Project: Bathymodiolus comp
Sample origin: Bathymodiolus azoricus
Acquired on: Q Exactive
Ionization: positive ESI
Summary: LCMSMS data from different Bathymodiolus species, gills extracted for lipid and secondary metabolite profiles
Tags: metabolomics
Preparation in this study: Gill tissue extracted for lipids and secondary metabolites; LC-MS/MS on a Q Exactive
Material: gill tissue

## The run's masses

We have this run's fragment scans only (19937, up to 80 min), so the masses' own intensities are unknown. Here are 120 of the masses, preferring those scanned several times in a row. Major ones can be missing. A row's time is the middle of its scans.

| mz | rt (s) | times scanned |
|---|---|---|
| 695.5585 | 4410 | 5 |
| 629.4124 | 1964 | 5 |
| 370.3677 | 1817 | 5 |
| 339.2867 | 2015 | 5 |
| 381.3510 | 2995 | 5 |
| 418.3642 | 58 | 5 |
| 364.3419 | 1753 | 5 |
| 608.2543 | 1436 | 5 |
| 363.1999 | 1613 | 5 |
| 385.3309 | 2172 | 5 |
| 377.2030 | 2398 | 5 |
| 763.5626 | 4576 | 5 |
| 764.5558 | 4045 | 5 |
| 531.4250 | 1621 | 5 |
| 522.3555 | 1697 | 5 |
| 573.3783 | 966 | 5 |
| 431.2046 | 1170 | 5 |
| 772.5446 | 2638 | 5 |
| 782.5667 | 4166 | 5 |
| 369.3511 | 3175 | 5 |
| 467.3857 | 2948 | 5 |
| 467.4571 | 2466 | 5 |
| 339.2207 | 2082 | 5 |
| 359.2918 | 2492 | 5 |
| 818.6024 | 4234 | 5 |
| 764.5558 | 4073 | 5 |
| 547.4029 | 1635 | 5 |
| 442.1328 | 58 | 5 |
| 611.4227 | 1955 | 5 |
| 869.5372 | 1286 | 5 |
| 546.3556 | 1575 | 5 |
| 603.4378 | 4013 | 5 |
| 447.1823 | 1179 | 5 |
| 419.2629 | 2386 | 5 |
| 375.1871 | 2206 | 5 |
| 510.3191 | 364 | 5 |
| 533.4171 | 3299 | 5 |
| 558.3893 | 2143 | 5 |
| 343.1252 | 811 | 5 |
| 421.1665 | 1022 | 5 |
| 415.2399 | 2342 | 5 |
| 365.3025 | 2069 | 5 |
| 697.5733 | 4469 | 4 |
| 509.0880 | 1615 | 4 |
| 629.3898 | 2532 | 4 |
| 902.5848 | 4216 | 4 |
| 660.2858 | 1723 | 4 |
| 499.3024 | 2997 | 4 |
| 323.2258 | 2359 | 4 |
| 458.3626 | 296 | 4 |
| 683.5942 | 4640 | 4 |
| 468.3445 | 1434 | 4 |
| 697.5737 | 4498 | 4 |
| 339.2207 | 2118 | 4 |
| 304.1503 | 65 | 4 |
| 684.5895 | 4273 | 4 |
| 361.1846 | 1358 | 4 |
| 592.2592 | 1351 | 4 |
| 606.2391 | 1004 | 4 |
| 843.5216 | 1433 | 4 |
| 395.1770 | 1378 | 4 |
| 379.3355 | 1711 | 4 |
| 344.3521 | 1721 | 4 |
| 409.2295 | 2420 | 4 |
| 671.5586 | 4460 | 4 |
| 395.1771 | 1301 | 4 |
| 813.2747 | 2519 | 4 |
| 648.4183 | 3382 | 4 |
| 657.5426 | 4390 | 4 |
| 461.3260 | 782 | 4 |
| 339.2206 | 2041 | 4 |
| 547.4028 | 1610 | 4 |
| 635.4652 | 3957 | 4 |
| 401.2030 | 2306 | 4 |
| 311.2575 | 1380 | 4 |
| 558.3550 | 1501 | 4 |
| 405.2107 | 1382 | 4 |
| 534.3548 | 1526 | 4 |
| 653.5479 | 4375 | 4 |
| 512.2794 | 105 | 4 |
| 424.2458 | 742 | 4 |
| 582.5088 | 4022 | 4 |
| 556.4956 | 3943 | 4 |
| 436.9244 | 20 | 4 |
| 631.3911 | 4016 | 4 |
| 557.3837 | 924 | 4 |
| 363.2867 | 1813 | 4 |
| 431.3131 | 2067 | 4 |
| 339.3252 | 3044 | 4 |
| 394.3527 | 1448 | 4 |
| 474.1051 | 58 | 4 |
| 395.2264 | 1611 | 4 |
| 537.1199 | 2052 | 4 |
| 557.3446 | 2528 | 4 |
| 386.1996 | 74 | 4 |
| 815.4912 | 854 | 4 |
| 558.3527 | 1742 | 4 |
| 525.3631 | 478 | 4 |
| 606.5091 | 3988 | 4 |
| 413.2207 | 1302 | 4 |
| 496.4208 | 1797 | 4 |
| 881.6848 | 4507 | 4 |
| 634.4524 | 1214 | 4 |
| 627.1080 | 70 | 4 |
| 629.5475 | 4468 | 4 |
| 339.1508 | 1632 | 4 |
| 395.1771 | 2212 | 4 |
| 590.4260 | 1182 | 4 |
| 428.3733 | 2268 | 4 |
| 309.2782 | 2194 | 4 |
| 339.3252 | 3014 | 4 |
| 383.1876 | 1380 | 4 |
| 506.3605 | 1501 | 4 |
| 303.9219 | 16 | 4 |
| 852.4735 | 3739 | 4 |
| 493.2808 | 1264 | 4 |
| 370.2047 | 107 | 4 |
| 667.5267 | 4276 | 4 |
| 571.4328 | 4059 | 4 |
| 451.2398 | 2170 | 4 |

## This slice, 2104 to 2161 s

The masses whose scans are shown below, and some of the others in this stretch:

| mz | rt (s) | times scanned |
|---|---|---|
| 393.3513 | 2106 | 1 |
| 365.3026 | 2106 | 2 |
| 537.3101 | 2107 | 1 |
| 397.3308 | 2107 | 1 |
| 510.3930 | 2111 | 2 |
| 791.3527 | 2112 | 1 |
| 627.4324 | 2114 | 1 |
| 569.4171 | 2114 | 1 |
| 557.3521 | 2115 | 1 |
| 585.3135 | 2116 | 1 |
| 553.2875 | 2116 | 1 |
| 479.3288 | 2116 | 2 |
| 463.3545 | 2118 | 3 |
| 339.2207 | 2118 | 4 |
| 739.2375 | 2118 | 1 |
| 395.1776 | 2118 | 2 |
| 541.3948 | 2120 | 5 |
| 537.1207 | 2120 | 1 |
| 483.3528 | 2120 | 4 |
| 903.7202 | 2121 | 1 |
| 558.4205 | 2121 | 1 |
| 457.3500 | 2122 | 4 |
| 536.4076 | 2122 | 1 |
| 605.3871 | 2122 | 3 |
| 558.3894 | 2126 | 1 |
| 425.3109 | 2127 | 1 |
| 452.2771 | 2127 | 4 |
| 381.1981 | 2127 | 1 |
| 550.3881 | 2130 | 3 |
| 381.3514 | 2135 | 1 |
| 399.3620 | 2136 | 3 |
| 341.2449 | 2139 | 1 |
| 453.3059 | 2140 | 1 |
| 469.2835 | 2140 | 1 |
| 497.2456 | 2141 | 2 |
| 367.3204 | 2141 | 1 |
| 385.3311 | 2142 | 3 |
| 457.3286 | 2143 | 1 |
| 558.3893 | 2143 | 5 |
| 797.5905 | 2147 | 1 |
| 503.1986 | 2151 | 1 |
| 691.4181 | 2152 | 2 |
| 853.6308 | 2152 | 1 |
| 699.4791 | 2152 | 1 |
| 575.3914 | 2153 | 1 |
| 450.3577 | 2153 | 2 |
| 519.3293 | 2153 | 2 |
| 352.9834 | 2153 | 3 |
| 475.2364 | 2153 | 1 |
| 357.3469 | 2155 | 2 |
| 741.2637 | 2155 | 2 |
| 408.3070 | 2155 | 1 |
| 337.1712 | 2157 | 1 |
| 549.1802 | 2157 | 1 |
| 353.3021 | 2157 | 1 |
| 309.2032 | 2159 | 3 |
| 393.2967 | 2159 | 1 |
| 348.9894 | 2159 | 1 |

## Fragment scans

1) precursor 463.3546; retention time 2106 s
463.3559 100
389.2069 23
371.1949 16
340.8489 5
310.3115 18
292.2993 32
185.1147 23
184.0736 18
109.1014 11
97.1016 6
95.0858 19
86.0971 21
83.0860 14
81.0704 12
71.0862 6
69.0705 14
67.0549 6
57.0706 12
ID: Small ions: 109.1014 C8H13+, 97.1016 C7H13+, 95.0858 C7H11+, 86.0971 C5H12N+, 83.0860 C6H11+, 81.0704 C6H9+, 71.0862 C5H11+, 69.0705 C5H9+, 67.0549 C5H7+, 57.0706 C4H9+. Formula: undetermined. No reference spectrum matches.

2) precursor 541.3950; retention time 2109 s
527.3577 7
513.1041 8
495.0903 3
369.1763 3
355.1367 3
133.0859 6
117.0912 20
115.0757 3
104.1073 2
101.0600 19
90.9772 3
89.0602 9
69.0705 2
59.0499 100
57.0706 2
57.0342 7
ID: [M+H]+ of C27H56O10. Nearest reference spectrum PPG (9), CC(O)COC(C)COC(C)COC(C)COC(C)COC(C)COC(C)COC(C)COC(C)CO; the fit is partial, so an isomer is as likely.
Peak assignments:
- 117.0912 = C6H13O2+
- 115.0757 = C6H11O2+
- 59.0499 = C3H7O+
- 57.0342 = C3H5O+

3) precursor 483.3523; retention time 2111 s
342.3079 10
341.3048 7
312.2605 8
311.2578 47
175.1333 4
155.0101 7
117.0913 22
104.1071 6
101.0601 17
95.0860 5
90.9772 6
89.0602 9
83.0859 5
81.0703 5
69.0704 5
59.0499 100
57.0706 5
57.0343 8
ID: Likely PPG (8), CC(O)COC(C)COC(C)COC(C)COC(C)COC(C)COC(C)COC(C)CO or a close isomer (C24H50O9, [M+H]+). Confidence 0.81. Likely class: Organooxygen compounds.
Peak assignments:
- 341.3048 = C21H41O3+
- 175.1333 = C9H19O3+
- 117.0913 = C6H13O2+
- 101.0601 = C5H9O2+
- 95.0860 = C7H11+
- 89.0602 = C4H9O2+
- 83.0859 = C6H11+
- 81.0703 = C6H9+
- 69.0704 = C5H9+
- 59.0499 = C3H7O+
- 57.0706 = C4H9+
- 57.0343 = C3H5O+
Ranked candidates for C24H50O9 [M+H]+:
- PPG (8), CC(O)COC(C)COC(C)COC(C)COC(C)COC(C)COC(C)COC(C)CO (0.23)
- CC(O)COC(C)COC(C)COC(C)COCC(C)OCC(C)OCC(C)OCC(C)O (0.13)
- none of these (0.64)

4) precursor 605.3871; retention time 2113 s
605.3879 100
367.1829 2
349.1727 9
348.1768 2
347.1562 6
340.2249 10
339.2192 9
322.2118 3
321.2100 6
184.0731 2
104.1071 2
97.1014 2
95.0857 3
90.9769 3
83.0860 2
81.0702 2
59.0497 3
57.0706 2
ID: Small ions: 104.1071 C5H14NO+, 97.1014 C7H13+, 95.0857 C7H11+, 83.0860 C6H11+, 81.0702 C6H9+, 59.0497 C3H7O+, 57.0706 C4H9+. Formula: undetermined. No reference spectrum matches.

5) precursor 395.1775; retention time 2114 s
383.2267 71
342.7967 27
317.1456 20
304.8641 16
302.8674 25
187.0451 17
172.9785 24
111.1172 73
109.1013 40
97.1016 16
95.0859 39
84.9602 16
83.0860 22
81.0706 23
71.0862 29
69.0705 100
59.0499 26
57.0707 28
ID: Small ions: 111.1172 C8H15+, 109.1013 C8H13+, 97.1016 C7H13+, 95.0859 C7H11+, 83.0860 C6H11+, 81.0706 C6H9+, 71.0862 C5H11+, 69.0705 C5H9+, 59.0499 C3H7O+, 57.0707 C4H9+. Formula: undetermined. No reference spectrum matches.

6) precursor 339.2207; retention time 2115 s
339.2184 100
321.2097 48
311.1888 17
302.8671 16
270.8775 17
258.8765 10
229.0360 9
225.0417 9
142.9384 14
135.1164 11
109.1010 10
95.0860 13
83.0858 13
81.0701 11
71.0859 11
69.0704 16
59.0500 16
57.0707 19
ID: Small ions: 109.1010 C8H13+, 95.0860 C7H11+, 83.0858 C6H11+, 81.0701 C6H9+, 71.0859 C5H11+, 69.0704 C5H9+. Formula: undetermined. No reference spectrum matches.

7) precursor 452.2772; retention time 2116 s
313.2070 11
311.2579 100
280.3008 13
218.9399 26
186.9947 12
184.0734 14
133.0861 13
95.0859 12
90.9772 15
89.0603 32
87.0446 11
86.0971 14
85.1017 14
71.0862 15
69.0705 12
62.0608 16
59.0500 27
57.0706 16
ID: Composition C21H43NO7P+; not identified further. Confidence 0.99. Likely class: Glycerophospholipids.
Peak assignments:
- 311.2579 = C19H35O3+
- 280.3008 = C19H38N+
- 184.0734 = C5H15NO4P+
- 133.0861 = C6H13O3+
- 95.0859 = C7H11+
- 89.0603 = C4H9O2+
- 87.0446 = C4H7O2+
- 86.0971 = C5H12N+
- 85.1017 = C6H13+
- 71.0862 = C5H11+
- 69.0705 = C5H9+
- 62.0608 = C2H8NO+
- 59.0500 = C3H7O+
- 57.0706 = C4H9+

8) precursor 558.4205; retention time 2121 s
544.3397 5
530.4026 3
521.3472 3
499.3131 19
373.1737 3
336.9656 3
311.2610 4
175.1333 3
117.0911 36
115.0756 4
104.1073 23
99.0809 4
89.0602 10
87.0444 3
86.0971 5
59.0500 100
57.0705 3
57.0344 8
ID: Composition C27H60NO10+; not identified further. Confidence 0.96. Likely class: Organooxygen compounds.
Peak assignments:
- 117.0911 = C6H13O2+
- 115.0756 = C6H11O2+
- 89.0602 = C4H9O2+
- 59.0500 = C3H7O+
- 57.0344 = C3H5O+

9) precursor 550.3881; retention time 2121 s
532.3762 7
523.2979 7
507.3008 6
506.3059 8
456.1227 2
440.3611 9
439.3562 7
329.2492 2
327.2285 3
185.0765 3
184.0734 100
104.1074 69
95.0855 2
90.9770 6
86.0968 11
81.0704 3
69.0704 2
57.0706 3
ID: Level 3: LPC 20:1 | C28H56NO7P | [M+H]+.
Peak assignments:
- 532.3762 = C28H55NO6P+ (H2O lost)
- 439.3562 = C23H52O5P+
- 184.0734 = C5H15NO4P+
- 104.1074 = C5H14NO+
- 86.0968 = C5H12N+

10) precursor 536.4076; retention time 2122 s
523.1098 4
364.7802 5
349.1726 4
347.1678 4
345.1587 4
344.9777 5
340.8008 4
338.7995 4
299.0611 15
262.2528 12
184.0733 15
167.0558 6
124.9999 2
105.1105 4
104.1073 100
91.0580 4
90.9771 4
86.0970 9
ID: Probably LPC O-20:1, C28H58NO6P, as [M+H]+. Confidence 0.89.
Peak assignments:
- 262.2528 = C18H32N+
- 184.0733 = C5H15NO4P+
- 104.1073 = C5H14NO+
- 86.0970 = C5H12N+

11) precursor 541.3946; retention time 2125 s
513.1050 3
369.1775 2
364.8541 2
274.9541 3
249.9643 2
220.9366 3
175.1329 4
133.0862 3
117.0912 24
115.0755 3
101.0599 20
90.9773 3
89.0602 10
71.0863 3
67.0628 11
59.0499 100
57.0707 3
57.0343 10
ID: [M+H]+ of C27H56O10. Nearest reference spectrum PPG (9), CC(O)COC(C)COC(C)COC(C)COC(C)COC(C)COC(C)COC(C)COC(C)CO; the fit is partial, so an isomer is as likely.
Peak assignments:
- 175.1329 = C9H19O3+
- 117.0912 = C6H13O2+
- 115.0755 = C6H11O2+
- 59.0499 = C3H7O+
- 57.0343 = C3H5O+

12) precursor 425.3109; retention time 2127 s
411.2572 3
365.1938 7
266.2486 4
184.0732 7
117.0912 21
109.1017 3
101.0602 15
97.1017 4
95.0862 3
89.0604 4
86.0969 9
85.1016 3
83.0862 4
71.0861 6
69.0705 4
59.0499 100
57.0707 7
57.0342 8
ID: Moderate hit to PPG (7), CC(O)COC(C)COC(C)COC(C)COC(C)COC(C)COC(C)CO; C21H44O8 as [M+H]+. The formula is firmer than the structure. Belongs to Organic oxygen compounds > Organooxygen compounds.
Peak assignments:
- 117.0912 = C6H13O2+
- 89.0604 = C4H9O2+
- 59.0499 = C3H7O+
- 57.0342 = C3H5O+

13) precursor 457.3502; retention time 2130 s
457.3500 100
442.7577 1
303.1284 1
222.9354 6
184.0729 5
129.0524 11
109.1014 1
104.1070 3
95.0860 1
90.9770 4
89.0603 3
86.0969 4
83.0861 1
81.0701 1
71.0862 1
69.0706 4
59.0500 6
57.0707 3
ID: Small ions: 109.1014 C8H13+, 104.1070 C5H14NO+, 95.0860 C7H11+, 89.0603 C4H9O2+, 86.0969 C5H12N+, 83.0861 C6H11+, 81.0701 C6H9+, 71.0862 C5H11+, 69.0706 C5H9+. Formula: undetermined. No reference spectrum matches.

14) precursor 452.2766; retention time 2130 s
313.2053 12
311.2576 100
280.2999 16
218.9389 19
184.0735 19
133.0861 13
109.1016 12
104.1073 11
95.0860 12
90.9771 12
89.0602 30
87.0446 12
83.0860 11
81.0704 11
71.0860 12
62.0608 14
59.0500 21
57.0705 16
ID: Composition C21H43NO7P+; not identified further. Confidence 0.99. Likely class: Glycerophospholipids.
Peak assignments:
- 313.2053 = C20H27NO2+•
- 280.2999 = C19H38N+
- 184.0735 = C5H15NO4P+
- 133.0861 = C6H13O3+
- 109.1016 = C8H13+
- 104.1073 = C5H14NO+
- 95.0860 = C7H11+
- 89.0602 = C4H9O2+
- 87.0446 = C4H7O2+
- 83.0860 = C6H11+
- 81.0704 = C6H9+
- 71.0860 = C5H11+
- 62.0608 = C2H8NO+
- 59.0500 = C3H7O+
- 57.0705 = C4H9+

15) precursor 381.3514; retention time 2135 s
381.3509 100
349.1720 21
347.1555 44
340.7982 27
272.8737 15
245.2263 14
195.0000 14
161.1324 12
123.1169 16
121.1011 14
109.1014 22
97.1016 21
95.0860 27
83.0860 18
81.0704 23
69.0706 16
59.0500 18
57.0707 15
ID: Composition C28H45+; not identified further. Another ion of the same compound would help confirm this. Confidence 0.96.
Peak assignments:
- 381.3509 = C28H45+ precursor
- 245.2263 = C18H29+
- 161.1324 = C12H17+
- 123.1169 = C9H15+
- 121.1011 = C9H13+
- 109.1014 = C8H13+
- 97.1016 = C7H13+
- 95.0860 = C7H11+
- 83.0860 = C6H11+
- 81.0704 = C6H9+
- 69.0706 = C5H9+
- 57.0707 = C4H9+

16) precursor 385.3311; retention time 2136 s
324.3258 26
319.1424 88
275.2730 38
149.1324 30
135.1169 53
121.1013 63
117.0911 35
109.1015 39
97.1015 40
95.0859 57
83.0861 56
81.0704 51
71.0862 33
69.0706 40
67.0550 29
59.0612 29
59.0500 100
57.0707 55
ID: Lipid MG 20:1 (C23H44O4, [M+H]+); chains and positions are not fixed. Confidence 0.94.
Peak assignments:
- 275.2730 = C20H35+
- 149.1324 = C11H17+
- 135.1169 = C10H15+
- 121.1013 = C9H13+
- 117.0911 = C6H13O2+
- 109.1015 = C8H13+
- 97.1015 = C7H13+
- 95.0859 = C7H11+
- 83.0861 = C6H11+
- 81.0704 = C6H9+
- 71.0862 = C5H11+
- 69.0706 = C5H9+
- 67.0550 = C5H7+
- 59.0500 = C3H7O+
- 57.0707 = C4H9+

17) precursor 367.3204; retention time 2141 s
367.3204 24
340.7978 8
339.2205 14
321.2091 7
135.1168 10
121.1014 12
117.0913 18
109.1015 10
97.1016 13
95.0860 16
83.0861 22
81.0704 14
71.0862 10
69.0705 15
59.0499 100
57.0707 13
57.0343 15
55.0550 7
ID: Comes out with scan 16, and together they fit one molecule, C23H44O4, as [M+H]+ there and [M+H-H2O]+ here. The ion is then C23H43O3+.
Peak assignments:
- 367.3204 = C23H43O3+ precursor
- 135.1168 = C10H15+
- 121.1014 = C9H13+
- 117.0913 = C6H13O2+
- 109.1015 = C8H13+
- 97.1016 = C7H13+
- 95.0860 = C7H11+
- 83.0861 = C6H11+
- 81.0704 = C6H9+
- 71.0862 = C5H11+
- 69.0705 = C5H9+
- 59.0499 = C3H7O+
- 57.0707 = C4H9+
- 57.0343 = C3H5O+
- 55.0550 = C4H7+

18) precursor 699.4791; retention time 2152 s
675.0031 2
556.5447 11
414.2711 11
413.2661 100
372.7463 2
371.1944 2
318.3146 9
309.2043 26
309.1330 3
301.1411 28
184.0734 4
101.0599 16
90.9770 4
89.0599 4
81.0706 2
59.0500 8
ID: Ion formula probably C40H68NaO8+. Confidence 0.66.
Peak assignments:
- 413.2661 = C24H38NaO4+
- 309.2043 = C16H30NaO4+
- 301.1411 = C16H22NaO4+
- 101.0599 = C5H9O2+
- 59.0500 = C3H7O+
Ranked candidates for C40H68O8 [M+Na]+:
- CC(CCC(=O)O)C1CCC2C3C(O)CC4CC(OC(=O)CCCCCCCCCCCCCCC(=O)O)CCC4(C)C3CC(O)C12C (in silico) (0.19)
- none of these (0.81)

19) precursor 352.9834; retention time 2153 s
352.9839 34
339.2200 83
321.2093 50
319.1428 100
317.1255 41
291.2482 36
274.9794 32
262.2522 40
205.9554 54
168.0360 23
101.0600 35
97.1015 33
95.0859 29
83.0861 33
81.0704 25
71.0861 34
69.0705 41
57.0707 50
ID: Small ions: 101.0600 C5H9O2+, 97.1015 C7H13+, 95.0859 C7H11+, 83.0861 C6H11+, 81.0704 C6H9+, 71.0861 C5H11+, 69.0705 C5H9+. Formula: undetermined. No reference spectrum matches.

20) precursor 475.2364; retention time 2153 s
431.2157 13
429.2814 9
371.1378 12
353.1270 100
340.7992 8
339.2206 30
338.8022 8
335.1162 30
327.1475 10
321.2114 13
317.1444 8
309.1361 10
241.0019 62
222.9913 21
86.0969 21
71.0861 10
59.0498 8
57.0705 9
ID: Small ions: 86.0969 C5H12N+, 71.0861 C5H11+, 59.0498 C3H7O+, 57.0705 C4H9+. Formula: undetermined. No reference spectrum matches.

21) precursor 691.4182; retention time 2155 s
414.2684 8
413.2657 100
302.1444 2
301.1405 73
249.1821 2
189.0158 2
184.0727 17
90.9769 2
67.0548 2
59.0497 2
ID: Likely formula C40H60O8 ([M+Na]+, ion C40H60NaO8+).

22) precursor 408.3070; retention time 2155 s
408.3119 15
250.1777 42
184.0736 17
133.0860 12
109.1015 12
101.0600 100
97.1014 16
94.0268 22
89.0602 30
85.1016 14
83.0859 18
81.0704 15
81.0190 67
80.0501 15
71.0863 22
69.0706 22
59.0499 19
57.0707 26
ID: Small ions: 133.0860 C6H13O3+, 109.1015 C8H13+, 101.0600 C5H9O2+, 97.1014 C7H13+, 89.0602 C4H9O2+, 85.1016 C6H13+, 83.0859 C6H11+, 81.0704 C6H9+, 80.0501 C5H6N+, 71.0863 C5H11+, 69.0706 C5H9+, 59.0499 C3H7O+. Formula: undetermined. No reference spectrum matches.

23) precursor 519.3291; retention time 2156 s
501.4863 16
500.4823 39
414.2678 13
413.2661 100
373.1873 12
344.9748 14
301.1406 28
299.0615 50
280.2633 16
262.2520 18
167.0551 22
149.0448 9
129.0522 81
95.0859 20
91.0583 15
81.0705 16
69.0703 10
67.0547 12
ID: Small ions: 149.0448 C5H9O5+, 95.0859 C7H11+, 81.0705 C6H9+, 69.0703 C5H9+, 67.0547 C5H7+. Formula: undetermined. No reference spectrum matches.

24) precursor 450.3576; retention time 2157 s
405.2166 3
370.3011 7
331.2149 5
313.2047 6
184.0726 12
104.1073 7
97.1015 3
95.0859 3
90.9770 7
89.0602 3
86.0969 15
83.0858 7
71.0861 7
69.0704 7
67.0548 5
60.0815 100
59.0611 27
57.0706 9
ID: Ion formula probably C27H48NO4+. This spectrum alone may not be enough to confirm it. Confidence 0.53.
Peak assignments:
- 104.1073 = C5H14NO+
- 86.0969 = C5H12N+
- 83.0858 = C6H11+
- 71.0861 = C5H11+
- 69.0704 = C5H9+
- 67.0548 = C5H7+
- 60.0815 = C3H10N+
- 57.0706 = C4H9+

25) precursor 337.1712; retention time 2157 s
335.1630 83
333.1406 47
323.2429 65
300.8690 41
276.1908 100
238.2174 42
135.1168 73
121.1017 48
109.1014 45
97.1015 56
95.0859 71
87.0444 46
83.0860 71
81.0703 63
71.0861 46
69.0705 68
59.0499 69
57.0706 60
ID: Small ions: 135.1168 C10H15+, 121.1017 C9H13+, 109.1014 C8H13+, 97.1015 C7H13+, 95.0859 C7H11+, 87.0444 C4H7O2+, 83.0860 C6H11+, 81.0703 C6H9+, 71.0861 C5H11+, 69.0705 C5H9+, 59.0499 C3H7O+, 57.0706 C4H9+. Formula: undetermined. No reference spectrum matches.

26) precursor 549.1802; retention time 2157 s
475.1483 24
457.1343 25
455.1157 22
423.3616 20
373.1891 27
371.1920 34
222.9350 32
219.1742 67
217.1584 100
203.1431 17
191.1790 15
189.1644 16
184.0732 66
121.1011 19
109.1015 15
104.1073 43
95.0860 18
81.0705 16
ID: Small ions: 121.1011 C9H13+, 109.1015 C8H13+, 104.1073 C5H14NO+, 95.0860 C7H11+, 81.0705 C6H9+. Formula: undetermined. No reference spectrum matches.

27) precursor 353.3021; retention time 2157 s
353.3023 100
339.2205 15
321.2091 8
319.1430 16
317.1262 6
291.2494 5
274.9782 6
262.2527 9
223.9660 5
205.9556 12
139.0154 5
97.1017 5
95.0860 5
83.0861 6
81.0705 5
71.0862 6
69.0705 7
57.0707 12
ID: Small ions: 97.1017 C7H13+, 95.0860 C7H11+, 83.0861 C6H11+, 81.0705 C6H9+, 71.0862 C5H11+, 69.0705 C5H9+. Formula: undetermined. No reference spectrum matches.

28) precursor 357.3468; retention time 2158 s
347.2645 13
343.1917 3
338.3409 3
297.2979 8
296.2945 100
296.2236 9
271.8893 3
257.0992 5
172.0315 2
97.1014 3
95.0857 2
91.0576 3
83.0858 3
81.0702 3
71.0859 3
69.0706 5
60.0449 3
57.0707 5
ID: Ion formula probably C21H45N2O2+.

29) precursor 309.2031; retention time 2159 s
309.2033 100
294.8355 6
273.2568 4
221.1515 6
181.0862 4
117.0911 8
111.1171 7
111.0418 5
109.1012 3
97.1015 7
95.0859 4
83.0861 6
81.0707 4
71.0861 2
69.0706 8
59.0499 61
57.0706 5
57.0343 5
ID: Tentatively 2,2,4-Trimethyl-1,3-pentadienol diisobutyrate, CC(C)C(=O)OCC(C)(C)C(OC(=O)C(C)C)C(C)C or a related isomer (C16H30O4, [M+Na]+). Confidence 0.58.
Peak assignments:
- 309.2033 = C16H30NaO4+ precursor
- 221.1515 = C12H22NaO2+ (C4H8O2 lost)
- 117.0911 = C6H13O2+
- 111.1171 = C8H15+
- 111.0418 = C4H8NaO2+
- 109.1012 = C8H13+
- 97.1015 = C7H13+
- 95.0859 = C7H11+
- 83.0861 = C6H11+
- 81.0707 = C6H9+
- 69.0706 = C5H9+
- 59.0499 = C3H7O+
- 57.0706 = C4H9+
- 57.0343 = C3H5O+
Ranked candidates for C16H30O4 [M+Na]+:
- 2,2,4-Trimethyl-1,3-pentadienol diisobutyrate, CC(C)C(=O)OCC(C)(C)C(OC(=O)C(C)C)C(C)C (0.50)
- none of these (0.50)

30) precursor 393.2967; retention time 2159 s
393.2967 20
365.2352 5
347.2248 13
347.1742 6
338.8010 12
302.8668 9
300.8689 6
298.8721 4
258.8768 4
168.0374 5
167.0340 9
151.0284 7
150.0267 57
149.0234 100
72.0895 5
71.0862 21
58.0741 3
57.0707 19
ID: Likely formula C22H42O4 ([M+Na]+, ion C22H42NaO4+).

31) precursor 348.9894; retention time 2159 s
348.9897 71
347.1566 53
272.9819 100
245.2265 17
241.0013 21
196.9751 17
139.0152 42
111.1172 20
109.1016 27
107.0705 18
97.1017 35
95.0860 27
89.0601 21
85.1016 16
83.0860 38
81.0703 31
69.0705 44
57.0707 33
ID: Likely formula C9H18Cl3O4P ([M+Na]+, ion C9H18Cl3NaO4P+). Confidence 0.76.
Peak assignments:
- 348.9897 = C9H18Cl3NaO4P+ precursor
- 272.9819 = C6H13Cl2NaO4P+ (C3H5Cl lost)
- 111.1172 = C8H15+
- 109.1016 = C8H13+
- 97.1017 = C7H13+
- 95.0860 = C7H11+
- 85.1016 = C6H13+
- 83.0860 = C6H11+
- 81.0703 = C6H9+
- 69.0705 = C5H9+
- 57.0707 = C4H9+
Ranked candidates for C9H18Cl3O4P [M+Na]+:
- Tris(1-chloro-2-propyl)phosphate, CC(CCl)OP(=O)(OC(C)CCl)OC(C)CCl (0.10)
- Tris(3-chloropropyl) phosphate, O=P(OCCCCl)(OCCCCl)OCCCCl (0.03)
- none of these (0.87)

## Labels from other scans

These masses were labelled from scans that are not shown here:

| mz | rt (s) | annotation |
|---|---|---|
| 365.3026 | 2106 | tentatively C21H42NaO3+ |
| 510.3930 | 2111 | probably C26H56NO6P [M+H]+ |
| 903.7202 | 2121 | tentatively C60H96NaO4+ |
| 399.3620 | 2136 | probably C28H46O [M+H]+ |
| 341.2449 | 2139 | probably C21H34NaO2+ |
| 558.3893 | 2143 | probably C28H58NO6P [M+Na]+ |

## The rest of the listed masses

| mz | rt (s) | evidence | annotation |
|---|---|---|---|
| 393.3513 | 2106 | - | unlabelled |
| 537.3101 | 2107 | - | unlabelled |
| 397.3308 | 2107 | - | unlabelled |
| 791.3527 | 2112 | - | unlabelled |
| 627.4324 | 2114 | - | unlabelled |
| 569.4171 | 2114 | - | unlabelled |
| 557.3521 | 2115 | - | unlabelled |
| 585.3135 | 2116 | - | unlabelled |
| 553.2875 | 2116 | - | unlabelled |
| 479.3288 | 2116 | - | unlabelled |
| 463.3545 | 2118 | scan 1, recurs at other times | unlabelled (perhaps background, or a peak's tail) |
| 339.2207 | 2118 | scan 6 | unlabelled |
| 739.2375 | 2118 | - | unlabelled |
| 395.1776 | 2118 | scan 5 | unlabelled |
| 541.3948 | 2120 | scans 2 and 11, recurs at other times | tentatively PPG (9) or an isomer, C27H56O10 [M+H]+, usually a lab contaminant (perhaps background, or a peak's tail) |
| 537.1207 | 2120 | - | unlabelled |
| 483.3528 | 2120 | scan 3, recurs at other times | likely PPG (8) or an isomer, C24H50O9 [M+H]+, usually a lab contaminant (perhaps background, or a peak's tail) |
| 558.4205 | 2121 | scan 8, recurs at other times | C27H60NO10+ (perhaps background, or a peak's tail) |
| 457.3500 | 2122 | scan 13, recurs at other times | unlabelled (perhaps background, or a peak's tail) |
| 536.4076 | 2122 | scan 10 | likely LPC O-20:1, C28H58NO6P [M+H]+ |
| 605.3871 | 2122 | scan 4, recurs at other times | unlabelled (perhaps background, or a peak's tail) |
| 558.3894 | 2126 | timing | probably [M+Na]+ of the molecule that gives 536.4076 (likely LPC O-20:1) |
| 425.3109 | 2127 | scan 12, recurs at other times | tentatively PPG (7) or an isomer, C21H44O8 [M+H]+, usually a lab contaminant (perhaps background, or a peak's tail) |
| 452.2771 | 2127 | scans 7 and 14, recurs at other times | C21H43NO7P+ (perhaps background, or a peak's tail) |
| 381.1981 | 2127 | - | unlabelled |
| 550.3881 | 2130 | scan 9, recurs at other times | LPC 20:1, C28H56NO7P [M+H]+ (perhaps background, or a peak's tail) |
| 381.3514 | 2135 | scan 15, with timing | probably [M+H-H2O]+ of the molecule that gives 399.3620 (C28H46O) |
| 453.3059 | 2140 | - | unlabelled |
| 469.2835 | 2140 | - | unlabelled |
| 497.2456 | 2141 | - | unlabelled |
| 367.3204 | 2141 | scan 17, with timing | probably [M+H-H2O]+ of the molecule that gives 385.3311 (MG 20:1) |
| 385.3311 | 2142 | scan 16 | MG 20:1, C23H44O4 [M+H]+ |
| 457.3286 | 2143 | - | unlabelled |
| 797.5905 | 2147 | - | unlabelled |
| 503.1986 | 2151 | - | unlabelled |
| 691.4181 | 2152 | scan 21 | probably C40H60O8 [M+Na]+ |
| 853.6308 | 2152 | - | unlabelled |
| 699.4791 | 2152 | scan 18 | tentatively C40H68NaO8+ |
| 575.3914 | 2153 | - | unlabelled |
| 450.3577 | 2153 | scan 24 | tentatively C27H48NO4+ |
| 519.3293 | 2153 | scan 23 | unlabelled |
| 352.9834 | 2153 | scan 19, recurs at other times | unlabelled (perhaps background, or a peak's tail) |
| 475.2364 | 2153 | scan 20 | unlabelled |
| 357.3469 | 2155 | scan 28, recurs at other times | tentatively C21H45N2O2+ (perhaps background, or a peak's tail) |
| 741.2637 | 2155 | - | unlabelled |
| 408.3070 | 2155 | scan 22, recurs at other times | unlabelled (perhaps background, or a peak's tail) |
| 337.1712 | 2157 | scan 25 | unlabelled |
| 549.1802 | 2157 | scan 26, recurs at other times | unlabelled (perhaps background, or a peak's tail) |
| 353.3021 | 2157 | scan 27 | unlabelled |
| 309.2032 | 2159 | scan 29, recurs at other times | tentatively 2,2,4-Trimethyl-1,3-pentadienol diisobutyrate or an isomer, C16H30O4 [M+Na]+, usually a lab contaminant (perhaps background, or a peak's tail) |
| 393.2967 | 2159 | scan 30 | probably C22H42O4 [M+Na]+ |
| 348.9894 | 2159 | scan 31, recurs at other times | probably C9H18Cl3O4P [M+Na]+ (perhaps background, or a peak's tail) |

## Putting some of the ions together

- At 2122 s, 2 masses probably come from one molecule, likely LPC O-20:1 (C28H58NO6P): 536.4076 [M+H]+ and 558.3894 [M+Na]+.
- At 2136 s, 2 masses probably come from one molecule, C28H46O: 399.3620 [M+H]+ and 381.3514 [M+H-H2O]+.
- At 2142 s, 2 masses probably come from one molecule, MG 20:1 (C23H44O4): 385.3311 [M+H]+ and 367.3204 [M+H-H2O]+.